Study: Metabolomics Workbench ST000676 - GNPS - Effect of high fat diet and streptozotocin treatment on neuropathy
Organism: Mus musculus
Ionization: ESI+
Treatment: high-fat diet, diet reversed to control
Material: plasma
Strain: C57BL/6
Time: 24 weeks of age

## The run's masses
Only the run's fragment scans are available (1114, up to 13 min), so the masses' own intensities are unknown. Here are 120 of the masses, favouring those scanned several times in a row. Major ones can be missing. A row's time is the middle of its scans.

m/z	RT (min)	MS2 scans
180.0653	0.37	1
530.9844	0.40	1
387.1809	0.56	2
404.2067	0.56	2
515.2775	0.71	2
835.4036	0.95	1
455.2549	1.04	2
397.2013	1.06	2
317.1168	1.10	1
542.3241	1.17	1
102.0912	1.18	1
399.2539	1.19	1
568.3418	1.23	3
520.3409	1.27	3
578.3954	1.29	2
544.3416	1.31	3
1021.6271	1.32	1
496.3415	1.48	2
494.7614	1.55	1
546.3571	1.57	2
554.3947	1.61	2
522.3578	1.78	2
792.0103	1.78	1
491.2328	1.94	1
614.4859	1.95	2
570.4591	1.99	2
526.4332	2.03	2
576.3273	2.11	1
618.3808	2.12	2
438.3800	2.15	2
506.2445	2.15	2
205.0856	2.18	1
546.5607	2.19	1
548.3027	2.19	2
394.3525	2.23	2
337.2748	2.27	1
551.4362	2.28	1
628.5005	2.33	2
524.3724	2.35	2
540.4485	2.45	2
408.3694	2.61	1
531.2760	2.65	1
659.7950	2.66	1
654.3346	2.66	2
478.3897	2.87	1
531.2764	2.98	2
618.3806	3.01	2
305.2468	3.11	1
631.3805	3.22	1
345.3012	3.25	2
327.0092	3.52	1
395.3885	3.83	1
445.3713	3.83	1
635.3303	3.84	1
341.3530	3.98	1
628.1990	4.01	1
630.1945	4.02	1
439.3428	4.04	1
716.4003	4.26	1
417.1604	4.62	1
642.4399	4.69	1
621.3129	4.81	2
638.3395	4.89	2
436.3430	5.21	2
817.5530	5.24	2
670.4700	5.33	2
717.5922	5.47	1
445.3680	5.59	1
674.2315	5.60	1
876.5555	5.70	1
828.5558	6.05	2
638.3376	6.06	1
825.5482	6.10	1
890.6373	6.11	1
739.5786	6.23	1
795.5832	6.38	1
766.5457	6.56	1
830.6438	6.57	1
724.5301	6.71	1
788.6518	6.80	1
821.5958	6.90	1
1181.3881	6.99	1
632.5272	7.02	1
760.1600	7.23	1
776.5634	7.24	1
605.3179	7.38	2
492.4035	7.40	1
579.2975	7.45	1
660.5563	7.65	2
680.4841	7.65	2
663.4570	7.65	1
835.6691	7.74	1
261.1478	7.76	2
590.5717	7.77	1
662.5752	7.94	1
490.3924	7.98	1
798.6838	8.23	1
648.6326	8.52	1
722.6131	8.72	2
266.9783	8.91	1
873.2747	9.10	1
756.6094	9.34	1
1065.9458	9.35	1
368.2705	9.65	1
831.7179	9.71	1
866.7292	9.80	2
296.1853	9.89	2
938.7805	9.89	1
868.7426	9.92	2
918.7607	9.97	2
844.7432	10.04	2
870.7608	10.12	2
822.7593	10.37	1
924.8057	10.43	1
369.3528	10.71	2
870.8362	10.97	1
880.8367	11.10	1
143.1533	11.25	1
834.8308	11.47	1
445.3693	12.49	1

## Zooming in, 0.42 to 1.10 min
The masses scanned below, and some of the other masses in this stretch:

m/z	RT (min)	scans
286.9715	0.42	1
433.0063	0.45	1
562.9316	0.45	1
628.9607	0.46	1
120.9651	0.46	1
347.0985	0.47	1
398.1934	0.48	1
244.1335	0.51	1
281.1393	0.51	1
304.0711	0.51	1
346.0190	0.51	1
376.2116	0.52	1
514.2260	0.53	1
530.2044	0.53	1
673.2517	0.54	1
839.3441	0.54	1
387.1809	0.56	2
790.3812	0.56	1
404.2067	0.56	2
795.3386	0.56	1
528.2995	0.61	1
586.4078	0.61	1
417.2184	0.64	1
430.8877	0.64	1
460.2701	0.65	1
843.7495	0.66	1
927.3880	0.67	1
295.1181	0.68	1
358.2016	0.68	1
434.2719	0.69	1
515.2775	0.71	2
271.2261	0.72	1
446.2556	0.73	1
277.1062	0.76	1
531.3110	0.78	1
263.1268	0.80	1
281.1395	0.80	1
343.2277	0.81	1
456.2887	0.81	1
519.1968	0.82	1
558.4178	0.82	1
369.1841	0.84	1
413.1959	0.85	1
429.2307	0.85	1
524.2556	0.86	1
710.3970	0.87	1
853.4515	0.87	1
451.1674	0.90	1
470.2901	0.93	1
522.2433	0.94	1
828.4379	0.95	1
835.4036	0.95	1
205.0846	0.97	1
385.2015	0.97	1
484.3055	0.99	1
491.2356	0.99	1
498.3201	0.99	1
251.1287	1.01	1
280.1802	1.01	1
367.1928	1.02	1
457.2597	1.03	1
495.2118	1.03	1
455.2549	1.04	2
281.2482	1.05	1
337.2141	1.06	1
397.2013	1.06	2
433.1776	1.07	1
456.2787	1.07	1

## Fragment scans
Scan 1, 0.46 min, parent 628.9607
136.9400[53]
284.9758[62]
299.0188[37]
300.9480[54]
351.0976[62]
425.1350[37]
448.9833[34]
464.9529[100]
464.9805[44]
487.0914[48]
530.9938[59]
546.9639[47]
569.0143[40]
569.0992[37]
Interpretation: Likely inorganic or metal-containing ion. A better scan would help confirm this. Confidence 0.75.

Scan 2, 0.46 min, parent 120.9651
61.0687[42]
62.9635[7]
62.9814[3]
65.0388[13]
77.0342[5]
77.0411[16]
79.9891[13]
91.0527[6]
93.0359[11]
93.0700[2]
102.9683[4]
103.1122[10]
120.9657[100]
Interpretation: No annotation.

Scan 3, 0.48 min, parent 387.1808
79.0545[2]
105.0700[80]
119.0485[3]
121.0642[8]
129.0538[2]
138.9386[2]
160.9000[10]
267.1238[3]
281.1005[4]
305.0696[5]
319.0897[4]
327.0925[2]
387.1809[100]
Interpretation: Tentatively Cc1ccc(C2OC3COC(c4ccc(C)cc4)OC3C(C(O)CO)O2)cc1 (C22H26O6, [M+H]+). Confidence 0.55.
Assigned peaks:
  105.0700: C8H9+
  121.0642: C8H9O+
  281.1005: C14H17O6+
  387.1809: precursor
Structure candidates for C22H26O6 [M+H]+, most likely first:
  Cc1ccc(C2OC3COC(c4ccc(C)cc4)OC3C(C(O)CO)O2)cc1: 0.55
  Cc1ccccc1C1(C)OC2COC(c3ccccc3)OC2C(C(O)CO)O1: 0.04
  Cc1ccc(C2OCC(C3OC(c4ccc(C)cc4)OC3C(O)CO)O2)cc1: 0.04
  Cc1cccc(C2OC3COC(c4cccc(C)c4)OC3C(C(O)CO)O2)c1: 0.03
  not listed: 0.34

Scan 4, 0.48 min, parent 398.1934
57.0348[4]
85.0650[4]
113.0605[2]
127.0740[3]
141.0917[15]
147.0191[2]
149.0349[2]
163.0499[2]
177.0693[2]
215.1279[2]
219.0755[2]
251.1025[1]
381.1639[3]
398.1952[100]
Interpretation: Candidate ion formulas, none certain: C18H28N3O7+, score 0.67. Assuming C18H28N3O7+: peaks explained: 381.1639 C18H25N2O7+, 251.1025 C12H15N2O4+, 219.0755 C11H11N2O3+, 215.1279 C11H19O4+, 177.0693 C14H9+, 163.0499 C8H7N2O2+, 149.0349 C7H5N2O2+, 141.0917 C8H13O2+, 113.0605 C6H9O2+, 85.0650 C5H9O+. Mass differences fit NH3 to 381.1639.

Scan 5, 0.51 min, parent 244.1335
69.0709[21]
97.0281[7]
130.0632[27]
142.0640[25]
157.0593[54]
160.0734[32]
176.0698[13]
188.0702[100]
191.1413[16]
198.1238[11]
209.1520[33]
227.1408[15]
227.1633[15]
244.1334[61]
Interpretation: Composition C15H18NO2+; not identified further. A better scan would help confirm this.

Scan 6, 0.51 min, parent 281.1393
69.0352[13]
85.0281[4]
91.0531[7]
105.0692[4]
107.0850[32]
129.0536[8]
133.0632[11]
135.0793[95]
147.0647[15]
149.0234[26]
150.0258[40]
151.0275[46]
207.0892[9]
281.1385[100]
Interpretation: Ion C15H21O5+, likely [M+H]+ of C15H20O5; structure open. Confidence 0.75.
Assigned peaks:
  85.0281: C4H5O2+
  91.0531: C7H7+
  105.0692: C8H9+
  107.0850: C8H11+
  129.0536: C6H9O3+
  133.0632: C9H9O+
  135.0793: C9H11O+
  147.0647: C6H11O4+
  149.0234: C8H5O3+
  281.1385: precursor

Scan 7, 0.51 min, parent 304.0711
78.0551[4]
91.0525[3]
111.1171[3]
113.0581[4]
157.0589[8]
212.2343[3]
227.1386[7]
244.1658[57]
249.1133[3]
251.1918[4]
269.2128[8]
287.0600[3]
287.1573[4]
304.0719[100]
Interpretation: Fragments with one fitting formula: 78.0551 C2H8NO2+.

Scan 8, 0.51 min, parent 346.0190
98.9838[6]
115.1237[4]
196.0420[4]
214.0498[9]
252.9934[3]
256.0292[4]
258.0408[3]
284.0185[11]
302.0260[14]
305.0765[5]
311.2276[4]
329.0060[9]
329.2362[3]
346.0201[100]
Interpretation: Likely metal adduct ion. Confidence 0.65.

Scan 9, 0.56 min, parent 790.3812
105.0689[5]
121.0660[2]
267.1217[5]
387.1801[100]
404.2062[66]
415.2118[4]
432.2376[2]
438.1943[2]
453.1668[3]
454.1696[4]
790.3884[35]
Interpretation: Elutes with scan 3, and together they fit one molecule, C22H26O6, as [M+H]+ there and [2M+NH4]+ here. So this ion is probably C44H56NO12+.
Assigned peaks:
  105.0689: C8H9+
  267.1217: C14H19O5+
  387.1801: C22H27O6+
  404.2062: C22H30NO6+
  415.2118: C24H31O6+
  454.1696: C21H28NO10+

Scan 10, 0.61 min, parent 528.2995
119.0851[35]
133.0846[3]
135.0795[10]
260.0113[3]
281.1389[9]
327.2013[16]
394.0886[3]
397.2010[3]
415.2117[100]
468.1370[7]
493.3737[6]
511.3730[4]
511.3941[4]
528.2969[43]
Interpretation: Candidate ion formulas, none certain: C30H42NO7+, score 0.17; C27H46NO7S+, score 0.12. Fragments with one fitting formula: 119.0851 C9H11+.

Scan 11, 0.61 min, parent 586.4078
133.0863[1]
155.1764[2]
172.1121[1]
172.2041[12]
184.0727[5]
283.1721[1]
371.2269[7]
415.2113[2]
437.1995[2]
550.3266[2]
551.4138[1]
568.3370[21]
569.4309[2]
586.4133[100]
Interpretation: Fragments with one fitting formula: 172.1121 C12H14N+, 133.0863 C6H13O3+.

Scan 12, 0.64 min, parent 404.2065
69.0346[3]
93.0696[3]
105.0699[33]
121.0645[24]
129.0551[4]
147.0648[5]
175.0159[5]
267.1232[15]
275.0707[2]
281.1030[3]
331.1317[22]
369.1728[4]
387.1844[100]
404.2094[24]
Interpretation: Appears at about the same time as scan 3, and the two masses fit one molecule, C22H26O6, as [M+H]+ there and [M+NH4]+ here. That would make the ion C22H30NO6+.

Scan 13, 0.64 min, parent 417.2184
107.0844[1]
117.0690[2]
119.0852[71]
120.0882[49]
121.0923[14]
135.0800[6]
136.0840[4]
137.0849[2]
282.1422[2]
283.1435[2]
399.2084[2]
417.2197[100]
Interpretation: Candidate ion formulas, none certain: C26H29N2O3+, score 0.76; C18H33N4O5S+, score 0.09. If right, neutral C26H28N2O3, [M+H]+. Assuming C26H29N2O3+: assigned ions: 135.0800 C9H11O+, 119.0852 C9H11+.

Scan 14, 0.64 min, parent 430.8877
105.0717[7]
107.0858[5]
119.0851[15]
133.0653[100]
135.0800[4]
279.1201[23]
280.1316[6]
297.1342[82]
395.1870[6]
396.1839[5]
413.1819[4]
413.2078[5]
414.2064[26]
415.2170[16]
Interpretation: Fragments with one fitting formula: 119.0851 C9H11+, 107.0858 C8H11+.

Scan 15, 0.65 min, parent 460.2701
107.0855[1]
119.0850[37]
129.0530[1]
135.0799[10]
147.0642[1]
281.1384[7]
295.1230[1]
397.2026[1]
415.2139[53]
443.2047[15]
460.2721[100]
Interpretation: Tentative composition C26H38NO6+.

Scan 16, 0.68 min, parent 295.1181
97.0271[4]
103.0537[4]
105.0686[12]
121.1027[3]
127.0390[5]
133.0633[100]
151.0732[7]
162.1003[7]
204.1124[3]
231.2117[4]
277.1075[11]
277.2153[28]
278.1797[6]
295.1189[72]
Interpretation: Composition C15H19O6+; not identified further. A better scan would help confirm this. Confidence 0.94.
Assigned peaks:
  105.0686: C8H9+
  127.0390: C6H7O3+
  133.0633: C9H9O+
  277.1075: C15H17O5+ loss of H2O
  295.1189: precursor

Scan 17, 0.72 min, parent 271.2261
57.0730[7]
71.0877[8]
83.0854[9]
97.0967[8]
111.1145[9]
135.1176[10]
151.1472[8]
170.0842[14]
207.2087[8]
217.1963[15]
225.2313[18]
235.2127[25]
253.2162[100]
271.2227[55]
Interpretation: Candidate ion formulas, none certain: C16H31O3+, score 0.73. Assuming C16H31O3+: assigned product ions: 253.2162 C16H29O2+, 207.2087 C15H27+, 151.1472 C11H19+, 135.1176 C10H15+, 83.0854 C6H11+.

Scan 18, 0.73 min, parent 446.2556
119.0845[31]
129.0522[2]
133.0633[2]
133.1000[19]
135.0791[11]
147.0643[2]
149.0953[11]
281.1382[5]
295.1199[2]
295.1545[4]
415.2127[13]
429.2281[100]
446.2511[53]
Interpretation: Mass differences fit NH3 to 429.2281, CH5N to 415.2127.

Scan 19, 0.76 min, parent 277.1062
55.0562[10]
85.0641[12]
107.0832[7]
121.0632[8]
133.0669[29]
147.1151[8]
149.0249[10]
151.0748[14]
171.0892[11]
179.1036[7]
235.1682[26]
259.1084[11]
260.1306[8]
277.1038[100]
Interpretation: Tentative composition C13H18NaO5+.

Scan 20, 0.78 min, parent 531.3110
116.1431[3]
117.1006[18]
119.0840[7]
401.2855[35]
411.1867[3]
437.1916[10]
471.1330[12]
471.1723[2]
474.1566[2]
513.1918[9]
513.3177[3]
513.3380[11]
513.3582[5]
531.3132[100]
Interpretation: Fragments with one fitting formula: 116.1431 C7H18N+.

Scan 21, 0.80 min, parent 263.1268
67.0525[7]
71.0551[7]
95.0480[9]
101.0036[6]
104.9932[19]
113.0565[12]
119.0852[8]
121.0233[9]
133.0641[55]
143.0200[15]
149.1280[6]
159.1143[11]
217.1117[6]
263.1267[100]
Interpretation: Tentative composition C13H20NaO4+. Confidence 0.69.
Assigned peaks:
  95.0480: C6H7O+
  104.9932: C4H2NaO2+
  113.0565: C4H10NaO2+
  119.0852: C9H11+
  133.0641: C9H9O+
  263.1267: precursor

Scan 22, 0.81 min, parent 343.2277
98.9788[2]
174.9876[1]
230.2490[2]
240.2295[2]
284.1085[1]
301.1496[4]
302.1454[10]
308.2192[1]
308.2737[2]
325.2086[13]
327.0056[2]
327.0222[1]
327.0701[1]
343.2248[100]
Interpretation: Tentative composition C20H32NaO3+. A better scan would help confirm this.

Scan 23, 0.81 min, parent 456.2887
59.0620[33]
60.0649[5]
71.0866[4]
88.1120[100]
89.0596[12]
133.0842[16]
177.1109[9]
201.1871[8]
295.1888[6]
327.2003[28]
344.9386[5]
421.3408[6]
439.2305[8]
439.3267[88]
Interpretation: Fragments with one fitting formula: 89.0596 C4H9O2+, 88.1120 C5H14N+.

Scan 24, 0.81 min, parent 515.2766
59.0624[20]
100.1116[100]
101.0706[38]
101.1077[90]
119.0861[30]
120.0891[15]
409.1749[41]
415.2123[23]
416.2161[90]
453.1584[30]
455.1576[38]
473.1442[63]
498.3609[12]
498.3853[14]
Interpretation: Fragments with one fitting formula: 119.0861 C9H11+, 101.1077 C5H13N2+, 101.0706 C4H9N2O+, 100.1116 C6H14N+.

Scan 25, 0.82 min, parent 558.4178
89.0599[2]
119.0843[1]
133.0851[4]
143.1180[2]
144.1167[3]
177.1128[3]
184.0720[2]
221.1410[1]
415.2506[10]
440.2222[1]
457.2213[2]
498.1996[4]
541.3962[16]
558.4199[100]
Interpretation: Tentatively CCCCCCCCCOCCOCCOCCOCCOCCOCCOCCOCCOCCO (C27H56O10, [M+NH4]+). Confidence 0.54.
Assigned peaks:
  89.0599: C4H9O2+
  119.0843: C9H11+
  133.0851: C6H13O3+
  177.1128: C8H17O4+
  415.2506: C18H39O10+
  541.3962: C27H57O10+ loss of NH3
  558.4199: precursor
Structure candidates for C27H56O10 [M+NH4]+, most likely first:
  CCCCCCCCCOCCOCCOCCOCCOCCOCCOCCOCCOCCO: 0.54
  not listed: 0.46

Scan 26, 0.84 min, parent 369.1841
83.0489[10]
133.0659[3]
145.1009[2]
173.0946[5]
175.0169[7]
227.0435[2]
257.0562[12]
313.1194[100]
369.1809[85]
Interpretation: Tentative composition C21H25N2O4+. Confidence 0.73.
Assigned peaks:
  83.0489: C5H7O+
  173.0946: C12H13O+
  257.0562: C13H9N2O4+
  313.1194: C17H17N2O4+ loss of C4H8
  369.1809: precursor

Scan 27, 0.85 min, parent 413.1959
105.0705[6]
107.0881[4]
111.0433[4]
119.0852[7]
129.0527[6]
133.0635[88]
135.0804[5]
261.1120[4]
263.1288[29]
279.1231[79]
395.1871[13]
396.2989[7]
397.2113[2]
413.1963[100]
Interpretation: Ion C24H29O6+, likely [M+H]+ of C24H28O6; structure open. Confidence 0.89.
Assigned peaks:
  105.0705: C8H9+
  111.0433: C6H7O2+
  119.0852: C9H11+
  133.0635: C9H9O+
  135.0804: C9H11O+
  261.1120: C15H17O4+
  263.1288: C15H19O4+
  279.1231: C15H19O5+
  395.1871: C24H27O5+ loss of H2O
  413.1963: precursor

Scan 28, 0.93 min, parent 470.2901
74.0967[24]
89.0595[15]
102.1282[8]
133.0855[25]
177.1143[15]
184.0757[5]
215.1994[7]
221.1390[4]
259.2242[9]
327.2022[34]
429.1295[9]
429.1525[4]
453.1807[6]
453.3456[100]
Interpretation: Fragments with one fitting formula: 102.1282 C6H16N+, 89.0595 C4H9O2+, 74.0967 C4H12N+.

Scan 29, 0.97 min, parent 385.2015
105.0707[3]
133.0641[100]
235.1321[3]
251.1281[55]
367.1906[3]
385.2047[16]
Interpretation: Ion C23H29O5+, likely [M+H]+ of C23H28O5; structure open. Confidence 0.86.
Assigned peaks:
  133.0641: C9H9O+
  251.1281: C14H19O4+

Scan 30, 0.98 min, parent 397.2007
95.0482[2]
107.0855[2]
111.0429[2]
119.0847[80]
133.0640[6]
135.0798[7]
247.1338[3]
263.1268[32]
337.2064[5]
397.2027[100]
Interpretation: Composition C24H29O5+; not identified further. Confidence 0.94.
Assigned peaks:
  119.0847: C9H11+
  133.0640: C9H9O+
  135.0798: C9H11O+
  263.1268: C15H19O4+
  397.2027: precursor
Structure candidates for C24H30O6 [M+H-H2O]+, most likely first:
  Dimethyldibenzylidene sorbitol, Cc1ccc(C2OC3COC(c4ccc(C)c(C)c4)OC3C(C(O)CO)O2)cc1C: 0.21
  Cc1ccc(C)c(C2OC3COC(c4cc(C)ccc4C)OC3C(C(O)CO)O2)c1: 0.04
  not listed: 0.75

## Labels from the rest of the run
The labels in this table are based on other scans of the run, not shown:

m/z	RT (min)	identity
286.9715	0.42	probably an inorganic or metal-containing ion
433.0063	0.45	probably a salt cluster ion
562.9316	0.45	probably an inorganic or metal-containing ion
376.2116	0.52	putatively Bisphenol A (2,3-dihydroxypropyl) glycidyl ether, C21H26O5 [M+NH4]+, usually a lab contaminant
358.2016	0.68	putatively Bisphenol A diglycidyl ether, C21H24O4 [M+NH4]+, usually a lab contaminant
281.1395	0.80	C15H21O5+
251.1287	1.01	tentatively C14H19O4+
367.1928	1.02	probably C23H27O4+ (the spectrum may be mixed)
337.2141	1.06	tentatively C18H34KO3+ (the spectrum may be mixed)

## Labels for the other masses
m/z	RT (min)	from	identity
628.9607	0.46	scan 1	probably an inorganic or metal-containing ion
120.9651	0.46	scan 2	unknown
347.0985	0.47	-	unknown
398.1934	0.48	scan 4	unknown
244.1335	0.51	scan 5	probably C15H18NO2+
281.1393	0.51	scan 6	probably C15H20O5 [M+H]+
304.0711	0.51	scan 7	unknown
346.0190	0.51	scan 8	probably a metal adduct ion
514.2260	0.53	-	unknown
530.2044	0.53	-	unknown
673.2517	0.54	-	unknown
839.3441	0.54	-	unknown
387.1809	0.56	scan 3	tentatively Cc1ccc(C2OC3COC(c4ccc(C)cc4)OC3C(C(O)CO)O2)cc1, C22H26O6 [M+H]+
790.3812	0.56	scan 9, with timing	probably [2M+NH4]+ of the molecule that gives 387.1809 (C22H26O6)
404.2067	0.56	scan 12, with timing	probably [M+NH4]+ of the molecule that gives 387.1809 (C22H26O6)
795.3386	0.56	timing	probably [2M+Na]+ of the molecule that gives 387.1809 (C22H26O6)
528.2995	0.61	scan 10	unknown
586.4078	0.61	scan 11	unknown
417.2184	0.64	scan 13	unknown
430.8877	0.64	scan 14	unknown
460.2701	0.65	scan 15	tentatively C26H38NO6+
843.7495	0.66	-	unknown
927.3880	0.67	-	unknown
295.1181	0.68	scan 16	probably C15H19O6+
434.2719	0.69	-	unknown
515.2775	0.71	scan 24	unknown
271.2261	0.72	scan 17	unknown
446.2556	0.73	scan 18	unknown
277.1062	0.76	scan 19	tentatively C13H18NaO5+
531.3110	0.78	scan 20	unknown
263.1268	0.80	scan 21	tentatively C13H20NaO4+
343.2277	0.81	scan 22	tentatively C20H32NaO3+
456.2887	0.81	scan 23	unknown
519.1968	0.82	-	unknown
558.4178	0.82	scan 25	tentatively CCCCCCCCCOCCOCCOCCOCCOCCOCCOCCOCCOCCO, C27H56O10 [M+NH4]+, usually a lab contaminant
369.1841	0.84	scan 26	tentatively C21H25N2O4+
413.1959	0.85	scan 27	probably C24H28O6 [M+H]+
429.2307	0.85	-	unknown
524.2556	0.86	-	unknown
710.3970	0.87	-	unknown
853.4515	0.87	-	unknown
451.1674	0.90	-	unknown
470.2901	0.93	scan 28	unknown
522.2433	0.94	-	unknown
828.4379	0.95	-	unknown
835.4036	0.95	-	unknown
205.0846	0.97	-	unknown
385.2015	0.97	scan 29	probably C23H28O5 [M+H]+
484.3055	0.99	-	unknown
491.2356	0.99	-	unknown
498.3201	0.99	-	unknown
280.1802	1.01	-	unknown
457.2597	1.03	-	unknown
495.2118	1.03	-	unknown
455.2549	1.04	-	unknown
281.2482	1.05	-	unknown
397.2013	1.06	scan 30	C24H29O5+
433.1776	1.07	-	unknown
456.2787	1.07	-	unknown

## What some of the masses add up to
- At 0.56 min, 4 masses probably come from one molecule, tentatively Cc1ccc(C2OC3COC(c4ccc(C)cc4)OC3C(C(O)CO)O2)cc1 (C22H26O6): 387.1809 [M+H]+, 404.2067 [M+NH4]+, 795.3386 [2M+Na]+ and 790.3812 [2M+NH4]+.